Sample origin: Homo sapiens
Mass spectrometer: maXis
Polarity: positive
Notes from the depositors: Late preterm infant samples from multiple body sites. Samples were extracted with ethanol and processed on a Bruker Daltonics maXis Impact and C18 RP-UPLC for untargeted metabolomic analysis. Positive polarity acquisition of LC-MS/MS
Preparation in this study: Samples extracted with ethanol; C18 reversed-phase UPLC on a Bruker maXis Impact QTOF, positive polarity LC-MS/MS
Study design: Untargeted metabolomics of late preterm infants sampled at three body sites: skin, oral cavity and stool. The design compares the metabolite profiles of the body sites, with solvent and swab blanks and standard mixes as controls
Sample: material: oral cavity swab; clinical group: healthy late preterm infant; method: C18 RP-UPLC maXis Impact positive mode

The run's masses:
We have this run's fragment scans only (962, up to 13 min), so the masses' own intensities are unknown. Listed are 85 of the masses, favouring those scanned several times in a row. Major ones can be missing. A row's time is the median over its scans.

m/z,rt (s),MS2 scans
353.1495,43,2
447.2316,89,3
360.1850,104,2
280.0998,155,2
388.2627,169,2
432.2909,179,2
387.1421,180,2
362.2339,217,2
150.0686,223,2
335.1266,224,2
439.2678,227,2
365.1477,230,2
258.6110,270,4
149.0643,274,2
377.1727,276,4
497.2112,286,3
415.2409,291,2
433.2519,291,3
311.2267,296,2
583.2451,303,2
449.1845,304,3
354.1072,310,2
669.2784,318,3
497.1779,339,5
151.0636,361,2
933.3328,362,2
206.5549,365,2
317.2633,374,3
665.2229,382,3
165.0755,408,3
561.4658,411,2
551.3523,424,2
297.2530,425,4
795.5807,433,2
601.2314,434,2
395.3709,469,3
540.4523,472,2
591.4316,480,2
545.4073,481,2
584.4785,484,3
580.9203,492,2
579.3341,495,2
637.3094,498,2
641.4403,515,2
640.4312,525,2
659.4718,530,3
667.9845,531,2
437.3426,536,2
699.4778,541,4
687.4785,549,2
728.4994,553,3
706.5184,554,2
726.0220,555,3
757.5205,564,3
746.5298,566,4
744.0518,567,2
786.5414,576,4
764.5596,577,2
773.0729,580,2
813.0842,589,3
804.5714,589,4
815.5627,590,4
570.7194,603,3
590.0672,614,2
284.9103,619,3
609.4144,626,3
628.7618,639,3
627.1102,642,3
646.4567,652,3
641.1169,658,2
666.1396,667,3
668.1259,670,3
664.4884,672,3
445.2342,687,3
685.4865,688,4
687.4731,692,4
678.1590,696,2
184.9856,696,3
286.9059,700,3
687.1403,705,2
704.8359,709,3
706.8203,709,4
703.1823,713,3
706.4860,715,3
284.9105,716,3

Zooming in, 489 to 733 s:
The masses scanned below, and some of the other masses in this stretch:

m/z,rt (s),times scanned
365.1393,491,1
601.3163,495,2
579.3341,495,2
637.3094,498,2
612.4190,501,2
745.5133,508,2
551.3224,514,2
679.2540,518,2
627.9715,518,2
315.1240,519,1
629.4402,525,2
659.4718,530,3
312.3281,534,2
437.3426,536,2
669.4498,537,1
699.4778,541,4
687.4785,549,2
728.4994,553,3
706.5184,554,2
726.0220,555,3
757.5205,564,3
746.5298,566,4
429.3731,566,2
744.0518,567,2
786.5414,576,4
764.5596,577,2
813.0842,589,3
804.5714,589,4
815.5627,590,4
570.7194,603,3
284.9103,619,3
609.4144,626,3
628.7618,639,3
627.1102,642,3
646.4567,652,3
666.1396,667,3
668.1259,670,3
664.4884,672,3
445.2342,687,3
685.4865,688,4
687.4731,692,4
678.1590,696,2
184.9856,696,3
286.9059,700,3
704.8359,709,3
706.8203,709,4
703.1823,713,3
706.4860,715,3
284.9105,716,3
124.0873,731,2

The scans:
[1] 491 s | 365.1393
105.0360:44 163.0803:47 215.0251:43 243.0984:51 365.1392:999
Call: Ion C20H22NaO5+, likely [M+Na]+ of C20H22O5; structure open.

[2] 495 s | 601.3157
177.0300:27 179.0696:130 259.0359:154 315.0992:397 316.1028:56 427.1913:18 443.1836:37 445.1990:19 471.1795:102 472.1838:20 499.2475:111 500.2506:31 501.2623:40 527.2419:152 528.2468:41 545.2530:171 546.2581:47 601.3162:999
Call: Ion C28H51NaO10P+, likely [M+Na]+ of C28H51O10P; structure open. This scan alone may not settle the call.
Assigned peaks:
- 601.3162: precursor
- 545.2530: C24H43NaO10P+ loss of C4H8
- 527.2419: C24H41NaO9P+ loss of C4H10O
- 471.1795: C20H33NaO9P+ loss of C8H18O
- 443.1836: C19H33NaO8P+ loss of C9H18O2

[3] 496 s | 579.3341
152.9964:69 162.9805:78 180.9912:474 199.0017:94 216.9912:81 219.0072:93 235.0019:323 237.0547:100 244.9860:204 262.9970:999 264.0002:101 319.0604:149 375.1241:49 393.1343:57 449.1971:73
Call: Elutes with scan 2, and the two masses fit one molecule, C28H51O10P, as [M+Na]+ there and [M+H]+ here. That would make the ion C28H52O10P+.

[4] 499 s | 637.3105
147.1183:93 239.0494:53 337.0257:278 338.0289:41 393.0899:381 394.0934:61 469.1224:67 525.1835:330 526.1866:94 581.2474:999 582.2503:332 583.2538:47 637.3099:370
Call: Mass differences fit C4H8 to 581.2474. Ranked ion formulas (unconfirmed): C29H49O15+ 0.21.

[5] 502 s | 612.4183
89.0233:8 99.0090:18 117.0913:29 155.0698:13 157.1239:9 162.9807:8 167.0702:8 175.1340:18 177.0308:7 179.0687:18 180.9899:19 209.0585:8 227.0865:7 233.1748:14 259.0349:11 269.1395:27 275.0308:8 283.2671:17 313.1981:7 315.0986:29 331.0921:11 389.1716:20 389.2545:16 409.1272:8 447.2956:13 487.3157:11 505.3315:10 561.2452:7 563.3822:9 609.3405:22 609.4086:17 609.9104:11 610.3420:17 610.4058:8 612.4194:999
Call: Fragments with one fitting formula: 99.0090 C4H3O3+, 89.0233 C3H5O3+.

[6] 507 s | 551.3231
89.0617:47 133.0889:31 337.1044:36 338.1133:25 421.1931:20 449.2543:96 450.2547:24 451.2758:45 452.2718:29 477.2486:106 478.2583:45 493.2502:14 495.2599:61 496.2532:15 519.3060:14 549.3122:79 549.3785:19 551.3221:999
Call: Ion formula probably C33H44FN2O4+. This scan alone may not settle the call.
Assigned peaks:
- 519.3060: C32H40FN2O3+ loss of CH4O
- 493.2502: C29H34FN2O4+ loss of C4H10
- 477.2486: C30H34FO4+ loss of C3H10N2
- 421.1931: C25H26FN2O3+ loss of C8H18O
Chance of each structure for C33H43FN2O4 [M+H]+:
- 27% Cc1nc2c(cc(C3CCC(C)(C)CC3)n2C)c(-c2cc(F)c3c(c2C)CCCO3)c1C(OC(C)(C)C)C(=O)O
- 73% not listed

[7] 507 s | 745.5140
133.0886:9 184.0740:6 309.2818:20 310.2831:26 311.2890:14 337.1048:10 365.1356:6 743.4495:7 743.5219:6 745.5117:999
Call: Ion formula probably C38H74NaO12+. This ion alone may not settle the call.

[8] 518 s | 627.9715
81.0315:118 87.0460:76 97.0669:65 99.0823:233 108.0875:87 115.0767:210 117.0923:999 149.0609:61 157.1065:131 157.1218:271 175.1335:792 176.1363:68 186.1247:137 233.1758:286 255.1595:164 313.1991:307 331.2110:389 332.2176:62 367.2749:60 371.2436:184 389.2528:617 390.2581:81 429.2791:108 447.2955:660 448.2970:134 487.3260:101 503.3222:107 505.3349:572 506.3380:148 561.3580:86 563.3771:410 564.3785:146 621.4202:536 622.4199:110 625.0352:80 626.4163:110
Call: Fragments with one fitting formula: 99.0823 C6H11O+, 97.0669 C6H9O+, 87.0460 C4H7O2+.

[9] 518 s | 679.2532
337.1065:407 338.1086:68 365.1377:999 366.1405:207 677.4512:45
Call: Ranked ion formulas (unconfirmed): C40H39O10+ 0.14.

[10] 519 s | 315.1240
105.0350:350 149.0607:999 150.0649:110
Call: [M+H]+ of C18H18O5; probably Diethylene glycol dibenzoate, O=C(OCCOCCOC(=O)c1ccccc1)c1ccccc1 or a near isomer.
Assigned peaks:
- 149.0607: C9H9O2+ loss of C9H10O3
- 105.0350: C7H5O+
Chance of each structure for C18H18O5 [M+H]+:
- 42% Diethylene glycol dibenzoate, O=C(OCCOCCOC(=O)c1ccccc1)c1ccccc1
- 58% not listed

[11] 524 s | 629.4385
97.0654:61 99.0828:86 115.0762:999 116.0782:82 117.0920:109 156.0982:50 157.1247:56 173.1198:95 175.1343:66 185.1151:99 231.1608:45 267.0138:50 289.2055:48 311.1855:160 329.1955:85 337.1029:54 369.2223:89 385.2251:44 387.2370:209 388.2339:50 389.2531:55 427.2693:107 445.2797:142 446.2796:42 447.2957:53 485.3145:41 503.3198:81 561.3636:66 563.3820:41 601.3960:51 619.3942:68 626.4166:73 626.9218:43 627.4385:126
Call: Ion formula probably C36H62NaO7+. This scan alone may not settle the call.
Assigned peaks:
- 385.2251: C20H33O7+
- 369.2223: C18H34NaO6+
- 231.1608: C12H23O4+
- 185.1151: C8H18NaO3+
- 175.1343: C9H19O3+
- 117.0920: C6H13O2+
- 115.0762: C6H11O2+
- 97.0654: C6H9O+

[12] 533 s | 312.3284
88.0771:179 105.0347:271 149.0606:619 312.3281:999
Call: The ion is C20H42NO+. This scan alone may not settle the call.

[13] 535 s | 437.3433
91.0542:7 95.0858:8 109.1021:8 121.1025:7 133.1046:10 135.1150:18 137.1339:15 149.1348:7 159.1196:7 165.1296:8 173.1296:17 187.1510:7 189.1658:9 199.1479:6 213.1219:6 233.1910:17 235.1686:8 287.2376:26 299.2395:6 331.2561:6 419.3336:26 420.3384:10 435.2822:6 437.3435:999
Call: The ion is C30H45O2+.
Assigned peaks:
- 437.3435: precursor
- 419.3336: C30H43O+ loss of H2O
- 299.2395: C21H31O+ loss of C9H14O
- 287.2376: C20H31O+ loss of C10H14O
- 235.1686: C15H23O2+
- 233.1910: C16H25O+
- 199.1479: C15H19+
- 189.1658: C14H21+
- 165.1296: C11H17O+
- 137.1339: C10H17+
- 121.1025: C9H13+
- 109.1021: C8H13+
- 95.0858: C7H11+
- 91.0542: C7H7+
Chance of each structure:
- 7% CC1CCC2(C)CCC3(C)C(=CC=C4C5(C)CC=CC(C)(C(=O)O)C5CCC43C)C2C1C as [M+H]+
- 3% Ganoderic Acid Y, CC(=CCCC(C)C1CCC2(C)C3=CCC4C(C)(CCC(O)C4(C)C)C3=CCC12C)C(=O)O as [M+H-H2O]+
- 3% CC1(C)CCC2(C(=O)O)CCC3(C)C(=CC=C4C5(C)CC=CC(C)(C)C5CCC43C)C2C1 as [M+H]+
- 87% not listed

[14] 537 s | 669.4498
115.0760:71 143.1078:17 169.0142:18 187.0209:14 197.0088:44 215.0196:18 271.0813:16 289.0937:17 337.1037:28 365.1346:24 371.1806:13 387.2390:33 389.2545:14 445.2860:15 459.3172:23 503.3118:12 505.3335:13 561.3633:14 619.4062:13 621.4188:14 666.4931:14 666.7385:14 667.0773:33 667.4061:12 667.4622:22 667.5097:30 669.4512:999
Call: Ion formula probably C35H67NaO8P+. This ion alone may not settle the call.

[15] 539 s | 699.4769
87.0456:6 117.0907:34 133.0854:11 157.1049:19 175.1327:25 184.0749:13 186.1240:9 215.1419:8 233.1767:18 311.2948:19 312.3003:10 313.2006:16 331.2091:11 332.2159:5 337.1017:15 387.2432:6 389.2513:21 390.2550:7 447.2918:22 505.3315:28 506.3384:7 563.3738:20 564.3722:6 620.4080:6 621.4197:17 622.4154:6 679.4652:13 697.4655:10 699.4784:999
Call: Ion formula probably C38H69NO8P+. The selected precursor is its M+1 isotope peak.

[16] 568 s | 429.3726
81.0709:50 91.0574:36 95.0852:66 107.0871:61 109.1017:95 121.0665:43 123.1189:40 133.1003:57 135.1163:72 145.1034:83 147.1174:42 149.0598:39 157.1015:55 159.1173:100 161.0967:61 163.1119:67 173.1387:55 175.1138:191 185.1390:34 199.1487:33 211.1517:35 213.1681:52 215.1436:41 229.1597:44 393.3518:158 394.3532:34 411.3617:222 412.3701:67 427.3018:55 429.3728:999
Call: Ion C29H49O2+, likely [M+H]+ of C29H48O2; structure open. Class: Steroids and steroid derivatives.
Assigned peaks:
- 429.3728: precursor
- 411.3617: C29H47O+ loss of H2O
- 393.3518: C29H45+ loss of 2 H2O
- 229.1597: C16H21O+
- 215.1436: C15H19O+
- 199.1487: C15H19+
- 175.1138: C12H15O+
- 163.1119: C11H15O+
- 161.0967: C11H13O+
- 159.1173: C12H15+
- 157.1015: C12H13+
- 149.0598: C9H9O2+
- 147.1174: C11H15+
- 135.1163: C10H15+
- 133.1003: C10H13+
- 123.1189: C9H15+
- 121.0665: C8H9O+
- 109.1017: C8H13+
- 107.0871: C8H11+
- 95.0852: C7H11+
- 81.0709: C6H9+
Chance of each structure for C29H48O2 [M+H]+:
- 23% CCC(CCC(C)C1CCC2C3C(=O)C=C4CC(O)CCC4(C)C3CCC12C)C(C)C
- 10% 6alpha-hydroxystigmast-4-en-3-one, CCC(CCC(C)C1CCC2C3CC(O)C4=CC(=O)CCC4(C)C3CCC12C)C(C)C
- 5% CCC(CCC(C)C1CCC2C3C(C=O)=C4CC(O)CCC4(C)C3CCC12C)C(C)C
- 62% not listed

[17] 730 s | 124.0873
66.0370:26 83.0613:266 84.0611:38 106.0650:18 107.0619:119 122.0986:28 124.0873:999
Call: The ion is C6H10N3+.
Assigned peaks:
- 124.0873: precursor
- 107.0619: C6H7N2+ loss of NH3
- 83.0613: C4H7N2+ loss of C2H3N

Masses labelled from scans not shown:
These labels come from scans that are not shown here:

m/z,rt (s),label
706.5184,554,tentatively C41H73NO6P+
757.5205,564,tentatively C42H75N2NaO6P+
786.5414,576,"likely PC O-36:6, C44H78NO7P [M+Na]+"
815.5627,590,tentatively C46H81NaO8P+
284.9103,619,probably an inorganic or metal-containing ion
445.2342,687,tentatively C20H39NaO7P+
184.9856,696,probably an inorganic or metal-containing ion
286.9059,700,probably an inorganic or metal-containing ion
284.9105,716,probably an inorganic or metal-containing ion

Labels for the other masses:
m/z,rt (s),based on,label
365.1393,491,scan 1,probably C20H22O5 [M+Na]+
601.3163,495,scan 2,probably C28H51O10P [M+Na]+
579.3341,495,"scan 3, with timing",probably [M+H]+ of the molecule that gives 601.3163 (C28H51O10P)
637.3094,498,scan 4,no label
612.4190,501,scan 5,no label
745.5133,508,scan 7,tentatively C38H74NaO12+
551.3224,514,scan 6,tentatively C33H44FN2O4+
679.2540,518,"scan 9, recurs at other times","no label (perhaps background, or a peak's tail)"
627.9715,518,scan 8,no label
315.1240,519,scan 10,"likely Diethylene glycol dibenzoate or an isomer, C18H18O5 [M+H]+, usually a lab contaminant"
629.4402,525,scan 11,tentatively C36H62NaO7+
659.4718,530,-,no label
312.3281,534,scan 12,probably C20H42NO+
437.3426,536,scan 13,C30H45O2+
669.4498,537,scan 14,tentatively C35H67NaO8P+
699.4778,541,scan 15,perhaps an isotope peak of C38H69NO8P+
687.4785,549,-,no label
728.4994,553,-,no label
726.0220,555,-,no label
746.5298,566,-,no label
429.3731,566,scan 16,probably C29H48O2 [M+H]+
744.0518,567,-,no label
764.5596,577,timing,probably [M+H]+ of the molecule that gives 786.5414 (likely PC O-36:6)
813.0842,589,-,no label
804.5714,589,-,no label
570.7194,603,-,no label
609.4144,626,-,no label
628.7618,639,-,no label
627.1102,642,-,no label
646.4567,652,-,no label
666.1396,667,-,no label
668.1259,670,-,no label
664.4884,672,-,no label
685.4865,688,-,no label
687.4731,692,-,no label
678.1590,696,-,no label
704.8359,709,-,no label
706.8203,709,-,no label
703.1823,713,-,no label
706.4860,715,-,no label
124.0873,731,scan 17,C6H10N3+

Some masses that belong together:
- At 495 s, 2 masses probably come from one molecule, C28H51O10P: 601.3163 [M+Na]+ and 579.3341 [M+H]+.
- At 576 s, 2 masses probably come from one molecule, likely PC O-36:6 (C44H78NO7P): 786.5414 [M+Na]+ and 764.5596 [M+H]+.